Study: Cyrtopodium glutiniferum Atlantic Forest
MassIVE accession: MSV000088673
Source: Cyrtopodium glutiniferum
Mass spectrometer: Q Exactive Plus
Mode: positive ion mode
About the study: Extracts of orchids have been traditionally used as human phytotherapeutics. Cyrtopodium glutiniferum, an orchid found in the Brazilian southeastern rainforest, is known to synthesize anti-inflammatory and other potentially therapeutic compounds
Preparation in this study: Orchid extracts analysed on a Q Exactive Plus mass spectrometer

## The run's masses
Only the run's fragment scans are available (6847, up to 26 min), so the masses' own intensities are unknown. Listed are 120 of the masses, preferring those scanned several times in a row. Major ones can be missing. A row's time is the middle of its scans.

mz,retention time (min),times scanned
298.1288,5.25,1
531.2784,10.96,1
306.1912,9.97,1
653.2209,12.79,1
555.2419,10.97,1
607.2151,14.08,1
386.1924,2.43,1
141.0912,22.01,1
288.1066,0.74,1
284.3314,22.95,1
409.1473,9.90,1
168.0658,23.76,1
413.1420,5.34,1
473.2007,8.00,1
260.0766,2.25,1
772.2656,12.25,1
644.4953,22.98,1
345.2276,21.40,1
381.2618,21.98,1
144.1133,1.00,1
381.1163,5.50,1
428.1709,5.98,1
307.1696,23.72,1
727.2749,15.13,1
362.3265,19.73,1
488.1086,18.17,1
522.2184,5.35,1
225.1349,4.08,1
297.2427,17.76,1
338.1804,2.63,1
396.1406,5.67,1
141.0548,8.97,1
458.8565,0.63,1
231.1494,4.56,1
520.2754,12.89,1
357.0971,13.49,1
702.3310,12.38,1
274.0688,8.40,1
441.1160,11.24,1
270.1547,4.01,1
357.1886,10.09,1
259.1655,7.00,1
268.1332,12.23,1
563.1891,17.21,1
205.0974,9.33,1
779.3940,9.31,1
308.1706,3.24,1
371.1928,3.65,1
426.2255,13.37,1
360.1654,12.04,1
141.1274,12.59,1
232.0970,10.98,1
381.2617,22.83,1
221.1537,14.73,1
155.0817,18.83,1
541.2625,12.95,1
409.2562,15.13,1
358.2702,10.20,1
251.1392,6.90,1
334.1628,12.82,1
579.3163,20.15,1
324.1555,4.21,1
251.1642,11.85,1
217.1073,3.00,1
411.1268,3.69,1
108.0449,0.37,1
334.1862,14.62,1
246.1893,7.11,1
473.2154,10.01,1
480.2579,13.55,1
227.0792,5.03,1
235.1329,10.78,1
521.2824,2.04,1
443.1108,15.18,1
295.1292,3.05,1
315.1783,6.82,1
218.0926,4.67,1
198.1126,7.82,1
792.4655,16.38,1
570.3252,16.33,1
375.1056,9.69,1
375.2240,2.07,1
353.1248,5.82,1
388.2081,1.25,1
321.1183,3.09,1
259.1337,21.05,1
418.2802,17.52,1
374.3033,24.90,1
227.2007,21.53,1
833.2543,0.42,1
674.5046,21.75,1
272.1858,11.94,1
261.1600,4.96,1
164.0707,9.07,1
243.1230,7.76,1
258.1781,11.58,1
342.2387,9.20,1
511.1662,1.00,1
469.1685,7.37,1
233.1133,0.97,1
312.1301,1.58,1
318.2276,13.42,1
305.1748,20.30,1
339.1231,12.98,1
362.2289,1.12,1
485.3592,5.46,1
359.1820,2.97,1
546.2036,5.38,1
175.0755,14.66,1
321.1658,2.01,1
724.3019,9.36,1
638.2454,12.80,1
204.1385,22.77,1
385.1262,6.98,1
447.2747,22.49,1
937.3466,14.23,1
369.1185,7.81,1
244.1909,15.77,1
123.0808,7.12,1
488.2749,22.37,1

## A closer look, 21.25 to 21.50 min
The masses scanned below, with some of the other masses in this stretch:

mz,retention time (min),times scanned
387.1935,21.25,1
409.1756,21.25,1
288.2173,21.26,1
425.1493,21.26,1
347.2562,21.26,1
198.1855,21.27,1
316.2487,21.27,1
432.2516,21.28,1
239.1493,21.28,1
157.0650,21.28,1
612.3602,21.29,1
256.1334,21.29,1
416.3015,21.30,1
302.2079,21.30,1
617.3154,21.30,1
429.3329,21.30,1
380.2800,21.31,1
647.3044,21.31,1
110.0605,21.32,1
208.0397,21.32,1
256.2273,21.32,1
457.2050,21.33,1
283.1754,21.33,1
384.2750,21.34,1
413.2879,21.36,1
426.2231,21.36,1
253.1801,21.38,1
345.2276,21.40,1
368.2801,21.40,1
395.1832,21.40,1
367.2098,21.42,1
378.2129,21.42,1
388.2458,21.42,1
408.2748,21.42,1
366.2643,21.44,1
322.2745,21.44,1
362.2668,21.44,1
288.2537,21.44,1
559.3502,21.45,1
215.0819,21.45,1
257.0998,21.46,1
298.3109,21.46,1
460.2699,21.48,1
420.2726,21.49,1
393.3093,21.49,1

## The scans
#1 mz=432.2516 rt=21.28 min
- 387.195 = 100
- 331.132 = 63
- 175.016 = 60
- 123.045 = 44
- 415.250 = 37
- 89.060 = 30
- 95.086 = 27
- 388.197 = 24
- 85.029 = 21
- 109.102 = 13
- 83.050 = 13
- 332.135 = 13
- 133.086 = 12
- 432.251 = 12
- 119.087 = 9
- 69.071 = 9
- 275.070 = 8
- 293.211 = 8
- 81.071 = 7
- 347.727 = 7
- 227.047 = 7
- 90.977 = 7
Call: Formula candidates: C21H39NO6P+ 0.31. Losses from the precursor: C2H7N to 387.195. By mass alone: 123.045 C7H7O2+, 109.102 C8H13+, 95.086 C7H11+, 89.060 C4H9O2+, 85.029 C4H5O2+, 81.071 C6H9+.

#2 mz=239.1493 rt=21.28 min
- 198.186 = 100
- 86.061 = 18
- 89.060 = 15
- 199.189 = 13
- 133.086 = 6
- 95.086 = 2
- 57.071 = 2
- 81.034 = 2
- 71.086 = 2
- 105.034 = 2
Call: Composition C10H23O6+; not identified further. A better scan would help confirm this. Much of the strong signal is not assigned to this ion.

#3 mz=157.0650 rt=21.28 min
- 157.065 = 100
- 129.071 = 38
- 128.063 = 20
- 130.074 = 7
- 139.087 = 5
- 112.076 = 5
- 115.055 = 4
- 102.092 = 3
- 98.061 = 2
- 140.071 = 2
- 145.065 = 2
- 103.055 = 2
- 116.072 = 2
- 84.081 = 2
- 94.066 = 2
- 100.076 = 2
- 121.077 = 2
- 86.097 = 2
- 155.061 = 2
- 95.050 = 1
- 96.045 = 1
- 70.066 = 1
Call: Best ion formula, uncertain: C11H9O+. (p = 0.88).
Peak assignments: 103.055: C8H7+ loss of C3H2O | 115.055: C9H7+ loss of C2H2O | 128.063: C10H8+• | 129.071: C10H9+ loss of CO

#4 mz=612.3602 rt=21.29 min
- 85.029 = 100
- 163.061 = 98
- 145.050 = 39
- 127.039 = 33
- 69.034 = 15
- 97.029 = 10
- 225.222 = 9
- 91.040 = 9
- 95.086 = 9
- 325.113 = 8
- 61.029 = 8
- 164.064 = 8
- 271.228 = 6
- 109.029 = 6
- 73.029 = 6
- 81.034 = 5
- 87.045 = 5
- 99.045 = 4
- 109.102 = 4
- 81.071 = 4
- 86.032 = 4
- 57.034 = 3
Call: C28H54NO13+; most likely C28H50O13 as [M+NH4]+. No structure assigned. (p = 0.96).
Peak assignments: 61.029: C2H5O2+ | 69.034: C4H5O+ | 73.029: C3H5O2+ | 81.034: C5H5O+ | 85.029: C4H5O2+ | 87.045: C4H7O2+ | 91.040: C3H7O3+ | 95.086: C7H11+ | 97.029: C5H5O2+ | 99.045: C5H7O2+ | 109.029: C6H5O2+ | 109.102: C8H13+ | 127.039: C6H7O3+ | 145.050: C6H9O4+ | 163.061: C6H11O5+ | 225.222: C15H29O+ | 271.228: C16H31O3+ | 325.113: C12H21O10+

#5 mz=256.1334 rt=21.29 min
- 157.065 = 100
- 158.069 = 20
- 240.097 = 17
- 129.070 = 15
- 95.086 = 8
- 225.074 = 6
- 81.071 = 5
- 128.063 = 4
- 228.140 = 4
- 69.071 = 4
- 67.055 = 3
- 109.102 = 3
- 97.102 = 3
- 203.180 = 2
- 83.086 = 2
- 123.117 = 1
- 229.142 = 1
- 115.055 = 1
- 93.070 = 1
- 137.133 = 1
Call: Composition C16H18NO2+; not identified further. (p = 0.98).
Peak assignments: 81.071: C6H9+ loss of C10H9NO2 | 95.086: C7H11+ loss of C9H7NO2 | 129.070: C10H9+ loss of C6H9NO2 | 157.065: C11H9O+ loss of C5H9NO

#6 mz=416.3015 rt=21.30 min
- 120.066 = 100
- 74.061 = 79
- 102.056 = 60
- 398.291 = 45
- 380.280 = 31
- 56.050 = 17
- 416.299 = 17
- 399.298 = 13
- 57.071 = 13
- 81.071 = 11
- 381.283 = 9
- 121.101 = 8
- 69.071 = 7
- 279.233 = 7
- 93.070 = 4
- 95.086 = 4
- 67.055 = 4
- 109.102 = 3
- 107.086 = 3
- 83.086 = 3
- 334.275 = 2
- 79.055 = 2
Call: C22H42NO6+; most likely C22H41NO6 as [M+H]+. No structure assigned. (p = 0.97). Class: Carboxylic acids and derivatives.
Peak assignments: 56.050: C3H6N+ | 57.071: C4H9+ | 69.071: C5H9+ | 74.061: C3H8NO+ | 81.071: C6H9+ | 93.070: C7H9+ | 102.056: C4H8NO2+ | 120.066: C4H10NO3+ | 121.101: C9H13+ | 279.233: C18H31O2+ loss of C4H11NO4 | 398.291: C22H40NO5+ loss of H2O | 416.299: C22H42NO6+ (precursor)

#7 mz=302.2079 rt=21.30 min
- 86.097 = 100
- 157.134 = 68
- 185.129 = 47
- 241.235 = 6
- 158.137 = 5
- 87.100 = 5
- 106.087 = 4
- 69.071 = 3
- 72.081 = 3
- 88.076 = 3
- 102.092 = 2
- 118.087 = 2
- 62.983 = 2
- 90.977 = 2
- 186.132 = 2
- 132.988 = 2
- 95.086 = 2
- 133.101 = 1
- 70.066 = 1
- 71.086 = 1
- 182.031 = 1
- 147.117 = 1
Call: Tentatively Ala-Ile-Val, CCC(C)C(NC(=O)C(C)N)C(=O)NC(C(=O)O)C(C)C or a related isomer (C14H27N3O4, [M+H]+). (p = 0.57).
Peak assignments: 86.097: C5H12N+ | 106.087: C4H12NO2+ loss of C10H16N2O2 | 157.134: C8H17N2O+ loss of C6H11NO3 | 185.129: C9H17N2O2+ loss of C5H11NO2

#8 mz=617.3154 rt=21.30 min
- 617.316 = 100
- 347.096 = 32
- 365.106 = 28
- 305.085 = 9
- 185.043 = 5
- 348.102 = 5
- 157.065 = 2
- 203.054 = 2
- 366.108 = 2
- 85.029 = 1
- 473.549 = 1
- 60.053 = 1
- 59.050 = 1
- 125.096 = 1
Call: Comes out with scan 4, and the two masses fit one molecule, C28H50O13, as [M+NH4]+ there and [M+Na]+ here. That would make the ion C28H50NaO13+.
Peak assignments: 85.029: C4H5O2+ | 157.065: C11H9O+ | 185.043: C6H10NaO5+ | 203.054: C6H12NaO6+ | 305.085: C10H18NaO9+ | 347.096: C12H20NaO10+ | 365.106: C12H22NaO11+ | 617.316: C28H50NaO13+ (precursor)

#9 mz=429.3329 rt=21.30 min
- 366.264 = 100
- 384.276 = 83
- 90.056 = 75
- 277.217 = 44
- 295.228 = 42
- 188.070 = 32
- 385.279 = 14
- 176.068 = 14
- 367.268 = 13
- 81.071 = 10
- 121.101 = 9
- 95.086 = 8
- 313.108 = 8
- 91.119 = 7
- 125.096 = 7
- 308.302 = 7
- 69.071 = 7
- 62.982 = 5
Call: Losses from the precursor: C2H7N to 384.276. By mass alone: 125.096 C8H13O+, 121.101 C9H13+, 95.086 C7H11+, 90.056 C3H8NO2+, 81.071 C6H9+.

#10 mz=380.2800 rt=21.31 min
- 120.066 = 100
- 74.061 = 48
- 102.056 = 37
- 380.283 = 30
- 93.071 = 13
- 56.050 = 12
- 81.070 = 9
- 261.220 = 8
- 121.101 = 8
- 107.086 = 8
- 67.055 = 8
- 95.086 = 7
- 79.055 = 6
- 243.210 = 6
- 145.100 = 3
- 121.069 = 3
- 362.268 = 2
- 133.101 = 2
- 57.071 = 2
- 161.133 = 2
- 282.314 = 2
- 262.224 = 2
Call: Appears at about the same time as scan 6, and together they fit one molecule, C22H41NO6, as [M+H]+ there and [M+H-2H2O]+ here. So this ion is probably C22H38NO4+.
Peak assignments: 56.050: C3H6N+ | 67.055: C5H7+ | 74.061: C3H8NO+ | 79.055: C6H7+ | 81.070: C6H9+ | 93.071: C7H9+ | 95.086: C7H11+ | 102.056: C4H8NO2+ | 107.086: C8H11+ | 120.066: C4H10NO3+ | 121.101: C9H13+ | 380.283: C22H38NO4+ (precursor)

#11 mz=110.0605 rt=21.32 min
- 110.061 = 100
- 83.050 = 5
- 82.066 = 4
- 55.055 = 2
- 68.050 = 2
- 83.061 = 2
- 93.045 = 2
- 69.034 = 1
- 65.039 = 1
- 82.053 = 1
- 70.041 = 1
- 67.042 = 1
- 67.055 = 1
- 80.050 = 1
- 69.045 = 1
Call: Composition C6H8NO+; not identified further. (p = 0.95).
Peak assignments: 55.055: C4H7+ loss of C2HNO | 65.039: C5H5+ loss of CH3NO | 67.055: C5H7+ loss of HNCO | 68.050: C4H6N+ loss of C2H2O | 69.034: C4H5O+ loss of C2H3N | 80.050: C5H6N+ loss of CH2O | 82.066: C5H8N+ loss of CO | 83.050: C5H7O+ loss of HCN | 110.061: C6H8NO+ (precursor)

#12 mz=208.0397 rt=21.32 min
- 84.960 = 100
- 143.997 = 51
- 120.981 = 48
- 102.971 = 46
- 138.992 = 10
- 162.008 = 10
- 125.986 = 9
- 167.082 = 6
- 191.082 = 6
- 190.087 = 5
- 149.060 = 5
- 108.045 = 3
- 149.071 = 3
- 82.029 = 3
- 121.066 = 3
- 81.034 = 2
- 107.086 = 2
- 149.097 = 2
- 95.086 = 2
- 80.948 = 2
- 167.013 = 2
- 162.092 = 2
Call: Likely calcium adduct ion: CaC7H10N3O2+. (p = 0.80)

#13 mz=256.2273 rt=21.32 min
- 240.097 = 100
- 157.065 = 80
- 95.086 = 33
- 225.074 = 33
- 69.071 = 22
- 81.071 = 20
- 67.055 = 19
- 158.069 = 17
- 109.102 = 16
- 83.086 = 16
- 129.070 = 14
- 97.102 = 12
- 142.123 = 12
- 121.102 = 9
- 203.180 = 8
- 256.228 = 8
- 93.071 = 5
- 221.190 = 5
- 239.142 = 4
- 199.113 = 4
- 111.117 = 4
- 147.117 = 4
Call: C15H30NO2+; most likely C15H26O2 as [M+NH4]+. No structure assigned. Much of the strong signal is not assigned to this ion.

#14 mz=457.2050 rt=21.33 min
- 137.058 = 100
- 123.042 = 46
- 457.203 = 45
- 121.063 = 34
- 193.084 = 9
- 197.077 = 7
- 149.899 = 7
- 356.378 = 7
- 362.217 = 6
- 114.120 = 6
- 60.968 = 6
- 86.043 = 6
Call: Formula candidates: C20H34NaO10+ 0.39.

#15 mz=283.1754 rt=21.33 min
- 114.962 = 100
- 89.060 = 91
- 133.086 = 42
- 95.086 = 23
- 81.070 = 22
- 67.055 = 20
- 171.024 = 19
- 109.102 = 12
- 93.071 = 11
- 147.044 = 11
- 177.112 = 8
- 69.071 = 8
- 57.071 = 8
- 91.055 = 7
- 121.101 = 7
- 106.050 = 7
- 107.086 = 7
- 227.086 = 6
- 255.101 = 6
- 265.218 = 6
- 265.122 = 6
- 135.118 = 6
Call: Best ion formula, uncertain: C12H27O7+. (p = 0.69).
Peak assignments: 57.071: C4H9+ | 67.055: C5H7+ | 69.071: C5H9+ | 81.070: C6H9+ | 89.060: C4H9O2+ loss of C8H18O5 | 91.055: C7H7+ | 93.071: C7H9+ | 95.086: C7H11+ | 107.086: C8H11+ | 109.102: C8H13+ | 121.101: C9H13+ | 133.086: C6H13O3+ loss of C6H14O4 | 135.118: C10H15+ | 177.112: C8H17O4+ loss of C4H10O3

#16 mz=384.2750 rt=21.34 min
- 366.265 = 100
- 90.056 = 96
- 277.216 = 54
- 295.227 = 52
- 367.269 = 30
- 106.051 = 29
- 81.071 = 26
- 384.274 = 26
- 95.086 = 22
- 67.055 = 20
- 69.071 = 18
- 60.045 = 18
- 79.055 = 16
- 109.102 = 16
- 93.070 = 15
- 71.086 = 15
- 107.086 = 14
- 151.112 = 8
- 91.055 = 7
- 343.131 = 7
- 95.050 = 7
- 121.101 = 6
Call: C21H38NO5+; most likely C21H37NO5 as [M+H]+. No structure assigned. (p = 0.89).
Peak assignments: 60.045: C2H6NO+ | 67.055: C5H7+ | 69.071: C5H9+ | 71.086: C5H11+ | 79.055: C6H7+ | 81.071: C6H9+ | 90.056: C3H8NO2+ | 91.055: C7H7+ | 93.070: C7H9+ | 95.050: C6H7O+ | 95.086: C7H11+ | 106.051: C3H8NO3+ | 107.086: C8H11+ | 109.102: C8H13+ | 121.101: C9H13+ | 151.112: C10H15O+ | 366.265: C21H36NO4+ loss of H2O | 384.274: C21H38NO5+ (precursor)

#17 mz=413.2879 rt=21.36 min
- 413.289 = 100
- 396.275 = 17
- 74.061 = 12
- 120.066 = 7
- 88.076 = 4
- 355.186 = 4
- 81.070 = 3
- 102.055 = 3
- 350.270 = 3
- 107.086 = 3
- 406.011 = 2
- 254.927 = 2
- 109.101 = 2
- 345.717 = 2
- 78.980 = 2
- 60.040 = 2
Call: By mass alone: 120.066 C4H10NO3+, 109.101 C8H13+, 107.086 C8H11+, 102.055 C4H8NO2+, 88.076 C4H10NO+, 81.070 C6H9+, 74.061 C3H8NO+.

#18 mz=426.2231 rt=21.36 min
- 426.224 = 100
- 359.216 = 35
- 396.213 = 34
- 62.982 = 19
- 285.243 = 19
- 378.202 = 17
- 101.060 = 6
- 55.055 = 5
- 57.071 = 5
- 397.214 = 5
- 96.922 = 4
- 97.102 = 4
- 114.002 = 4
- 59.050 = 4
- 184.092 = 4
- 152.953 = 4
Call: Losses from the precursor: CH2O to 396.213. By mass alone: 101.060 C5H9O2+, 97.102 C7H13+.

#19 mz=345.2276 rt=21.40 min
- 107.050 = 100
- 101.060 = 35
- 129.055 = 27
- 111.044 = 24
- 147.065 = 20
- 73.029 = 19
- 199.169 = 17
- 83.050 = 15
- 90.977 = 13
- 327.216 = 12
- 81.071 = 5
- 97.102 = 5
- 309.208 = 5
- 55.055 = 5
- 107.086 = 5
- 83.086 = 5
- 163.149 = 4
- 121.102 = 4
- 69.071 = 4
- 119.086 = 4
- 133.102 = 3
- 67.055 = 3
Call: C18H33O6+; most likely C18H32O6 as [M+H]+. No structure assigned. (p = 0.76).
Chance of each structure for C18H32O6 [M+H]+: O=C(O)CCCCCCCCCCCOC(=O)CCCCC(=O)O (in silico), p=19% | other, p=81%
Peak assignments: 55.055: C4H7+ | 69.071: C5H9+ | 73.029: C3H5O2+ | 81.071: C6H9+ | 83.050: C5H7O+ | 83.086: C6H11+ | 97.102: C7H13+ | 101.060: C5H9O2+ | 107.050: C7H7O+ | 107.086: C8H11+ | 111.044: C6H7O2+ | 121.102: C9H13+ | 129.055: C6H9O3+ | 147.065: C6H11O4+ loss of C12H22O2 | 163.149: C12H19+ loss of C6H14O6 | 199.169: C12H23O2+ loss of C6H10O4

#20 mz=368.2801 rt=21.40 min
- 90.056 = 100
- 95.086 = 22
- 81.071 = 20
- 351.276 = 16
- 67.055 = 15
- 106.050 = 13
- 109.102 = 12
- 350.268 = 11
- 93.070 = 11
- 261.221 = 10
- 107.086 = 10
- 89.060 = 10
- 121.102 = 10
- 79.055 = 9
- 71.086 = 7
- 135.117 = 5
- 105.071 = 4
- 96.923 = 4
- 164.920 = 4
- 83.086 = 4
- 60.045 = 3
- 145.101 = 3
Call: Composition C21H38NO4+; not identified further. (p = 1.00). Class: Carboxylic acids and derivatives.
Peak assignments: 67.055: C5H7+ | 71.086: C5H11+ | 79.055: C6H7+ | 81.071: C6H9+ | 90.056: C3H8NO2+ | 93.070: C7H9+ | 95.086: C7H11+ | 105.071: C8H9+ | 106.050: C3H8NO3+ | 107.086: C8H11+ | 109.102: C8H13+ | 121.102: C9H13+ | 135.117: C10H15+

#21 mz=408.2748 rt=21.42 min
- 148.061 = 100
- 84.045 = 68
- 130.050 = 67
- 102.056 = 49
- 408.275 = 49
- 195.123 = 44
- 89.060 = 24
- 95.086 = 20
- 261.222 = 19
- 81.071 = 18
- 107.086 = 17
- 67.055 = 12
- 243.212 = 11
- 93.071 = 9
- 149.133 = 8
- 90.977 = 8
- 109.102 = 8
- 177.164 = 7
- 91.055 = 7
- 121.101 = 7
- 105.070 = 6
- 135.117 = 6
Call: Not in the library, but it fragments like FA 19:2 amide of glutamic acid offset by -16.0313 = -CH4. 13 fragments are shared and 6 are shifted. That gives C23H37NO5 ([M+H]+). The scaffold is a hypothesis.
Peak assignments: 67.055: C5H7+ | 81.071: C6H9+ | 84.045: C4H6NO+ | 91.055: C7H7+ | 93.071: C7H9+ | 95.086: C7H11+ | 102.056: C4H8NO2+ | 105.070: C8H9+ | 107.086: C8H11+ | 109.102: C8H13+ | 121.101: C9H13+ | 130.050: C5H8NO3+ | 135.117: C10H15+ | 148.061: C5H10NO4+ | 149.133: C11H17+ | 177.164: C13H21+ | 243.212: C18H27+ loss of C5H11NO5 | 261.222: C18H29O+ loss of C5H9NO4 | 408.275: C23H38NO5+ (precursor)

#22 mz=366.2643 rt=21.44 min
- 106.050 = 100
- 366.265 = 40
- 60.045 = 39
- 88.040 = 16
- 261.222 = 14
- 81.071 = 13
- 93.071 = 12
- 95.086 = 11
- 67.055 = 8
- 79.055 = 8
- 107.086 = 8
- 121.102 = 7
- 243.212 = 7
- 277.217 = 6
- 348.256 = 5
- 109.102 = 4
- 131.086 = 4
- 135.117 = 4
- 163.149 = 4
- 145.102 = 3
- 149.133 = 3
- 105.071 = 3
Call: Lipid FA 18:3 amide of serine (C21H35NO4, [M+H]+), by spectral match.
Peak assignments: 60.045: C2H6NO+ | 67.055: C5H7+ | 79.055: C6H7+ | 81.071: C6H9+ | 88.040: C3H6NO2+ | 93.071: C7H9+ | 95.086: C7H11+ | 105.071: C8H9+ | 106.050: C3H8NO3+ | 107.086: C8H11+ | 109.102: C8H13+ | 121.102: C9H13+ | 131.086: C10H11+ | 135.117: C10H15+ | 145.102: C11H13+ | 149.133: C11H17+ | 163.149: C12H19+ | 243.212: C18H27+ loss of C3H9NO4 | 366.265: C21H36NO4+ (precursor)

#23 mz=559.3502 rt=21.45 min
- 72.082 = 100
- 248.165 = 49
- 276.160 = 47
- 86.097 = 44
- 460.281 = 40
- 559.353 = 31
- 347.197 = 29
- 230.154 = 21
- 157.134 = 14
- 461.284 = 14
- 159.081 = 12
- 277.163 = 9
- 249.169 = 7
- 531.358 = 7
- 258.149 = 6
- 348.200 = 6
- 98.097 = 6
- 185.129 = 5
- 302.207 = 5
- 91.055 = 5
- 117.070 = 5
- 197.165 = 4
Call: C30H47N4O6+; most likely C30H46N4O6 as [M+H]+. No structure assigned. (p = 0.98). Class: Peptidomimetics.
Peak assignments: 72.082: C4H10N+ | 86.097: C5H12N+ | 91.055: C7H7+ | 98.097: C6H12N+ | 117.070: C9H9+ | 157.134: C8H17N2O+ | 159.081: C11H11O+ | 185.129: C9H17N2O2+ | 197.165: C11H21N2O+ | 230.154: C15H20NO+ | 248.165: C15H22NO2+ | 258.149: C16H20NO2+ | 276.160: C16H22NO3+ | 347.197: C19H27N2O4+ | 460.281: C25H38N3O5+ loss of C5H9NO | 531.358: C29H47N4O5+ loss of CO | 559.353: C30H47N4O6+ (precursor)

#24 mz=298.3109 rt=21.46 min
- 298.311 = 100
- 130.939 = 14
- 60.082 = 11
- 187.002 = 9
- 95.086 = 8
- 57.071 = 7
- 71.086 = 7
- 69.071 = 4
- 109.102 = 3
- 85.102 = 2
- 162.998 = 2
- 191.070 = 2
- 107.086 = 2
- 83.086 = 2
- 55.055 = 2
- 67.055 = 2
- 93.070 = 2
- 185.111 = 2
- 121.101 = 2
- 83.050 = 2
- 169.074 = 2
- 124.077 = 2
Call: Best ion formula, uncertain: C19H40NO+. (p = 0.82).
Peak assignments: 55.055: C4H7+ | 57.071: C4H9+ | 60.082: C3H10N+ | 67.055: C5H7+ | 69.071: C5H9+ | 71.086: C5H11+ | 83.050: C5H7O+ | 83.086: C6H11+ | 85.102: C6H13+ | 93.070: C7H9+ | 95.086: C7H11+ | 107.086: C8H11+ | 109.102: C8H13+ | 121.101: C9H13+ | 298.311: C19H40NO+ (precursor)

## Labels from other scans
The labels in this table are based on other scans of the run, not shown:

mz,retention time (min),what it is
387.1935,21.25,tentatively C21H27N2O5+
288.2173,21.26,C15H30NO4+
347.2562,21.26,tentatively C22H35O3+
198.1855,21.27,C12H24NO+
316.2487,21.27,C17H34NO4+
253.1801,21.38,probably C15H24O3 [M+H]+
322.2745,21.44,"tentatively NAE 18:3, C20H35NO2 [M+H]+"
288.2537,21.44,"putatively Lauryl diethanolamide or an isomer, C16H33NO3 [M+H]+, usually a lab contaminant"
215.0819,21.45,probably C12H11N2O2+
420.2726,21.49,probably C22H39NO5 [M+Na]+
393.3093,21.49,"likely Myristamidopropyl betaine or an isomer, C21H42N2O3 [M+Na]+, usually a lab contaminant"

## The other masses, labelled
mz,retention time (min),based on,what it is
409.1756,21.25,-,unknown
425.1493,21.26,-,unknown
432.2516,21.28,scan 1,unknown
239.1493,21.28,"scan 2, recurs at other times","probably C10H23O6+ (the spectrum may be mixed) (perhaps background, or a peak's tail)"
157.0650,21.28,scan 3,tentatively C11H9O+
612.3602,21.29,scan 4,probably C28H50O13 [M+NH4]+
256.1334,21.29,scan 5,C16H18NO2+
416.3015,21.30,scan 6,probably C22H41NO6 [M+H]+
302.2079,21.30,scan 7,"tentatively Ala-Ile-Val or an isomer, C14H27N3O4 [M+H]+"
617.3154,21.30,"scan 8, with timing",probably [M+Na]+ of the molecule that gives 612.3602 (C28H50O13)
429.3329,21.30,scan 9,unknown
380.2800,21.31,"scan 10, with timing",probably [M+H-2H2O]+ of the molecule that gives 416.3015 (C22H41NO6)
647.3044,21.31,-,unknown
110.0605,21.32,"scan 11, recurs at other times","C6H8NO+ (perhaps background, or a peak's tail)"
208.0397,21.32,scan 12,probably a calcium adduct ion
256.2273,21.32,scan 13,probably C15H26O2 [M+NH4]+ (the spectrum may be mixed)
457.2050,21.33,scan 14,unknown
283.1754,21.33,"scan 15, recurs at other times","tentatively C12H27O7+ (perhaps background, or a peak's tail)"
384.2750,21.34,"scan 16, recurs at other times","probably C21H37NO5 [M+H]+ (perhaps background, or a peak's tail)"
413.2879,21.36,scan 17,unknown
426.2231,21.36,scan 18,unknown
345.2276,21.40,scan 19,probably C18H32O6 [M+H]+
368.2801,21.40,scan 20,C21H38NO4+
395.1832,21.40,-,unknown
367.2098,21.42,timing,probably [M+Na]+ of the molecule that gives 345.2276 (C18H32O6)
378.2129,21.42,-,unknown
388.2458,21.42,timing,probably [M+Na]+ of the molecule that gives 366.2643 (putatively FA 18:3 amide of serine)
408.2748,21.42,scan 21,probably C23H37NO5 [M+H]+
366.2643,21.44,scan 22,"putatively FA 18:3 amide of serine, C21H35NO4 [M+H]+"
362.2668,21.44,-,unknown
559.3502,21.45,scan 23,probably C30H46N4O6 [M+H]+
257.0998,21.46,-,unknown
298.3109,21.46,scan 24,tentatively C19H40NO+
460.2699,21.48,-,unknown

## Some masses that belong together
- At 21.29 min, 2 masses probably come from one molecule, C28H50O13: 612.3602 [M+NH4]+ and 617.3154 [M+Na]+.
- At 21.30 min, 2 masses probably come from one molecule, C22H41NO6: 416.3015 [M+H]+ and 380.2800 [M+H-2H2O]+.
- At 21.40 min, 2 masses probably come from one molecule, C18H32O6: 345.2276 [M+H]+ and 367.2098 [M+Na]+.
- At 21.44 min, 2 masses probably come from one molecule, putatively FA 18:3 amide of serine (C21H35NO4): 366.2643 [M+H]+ and 388.2458 [M+Na]+.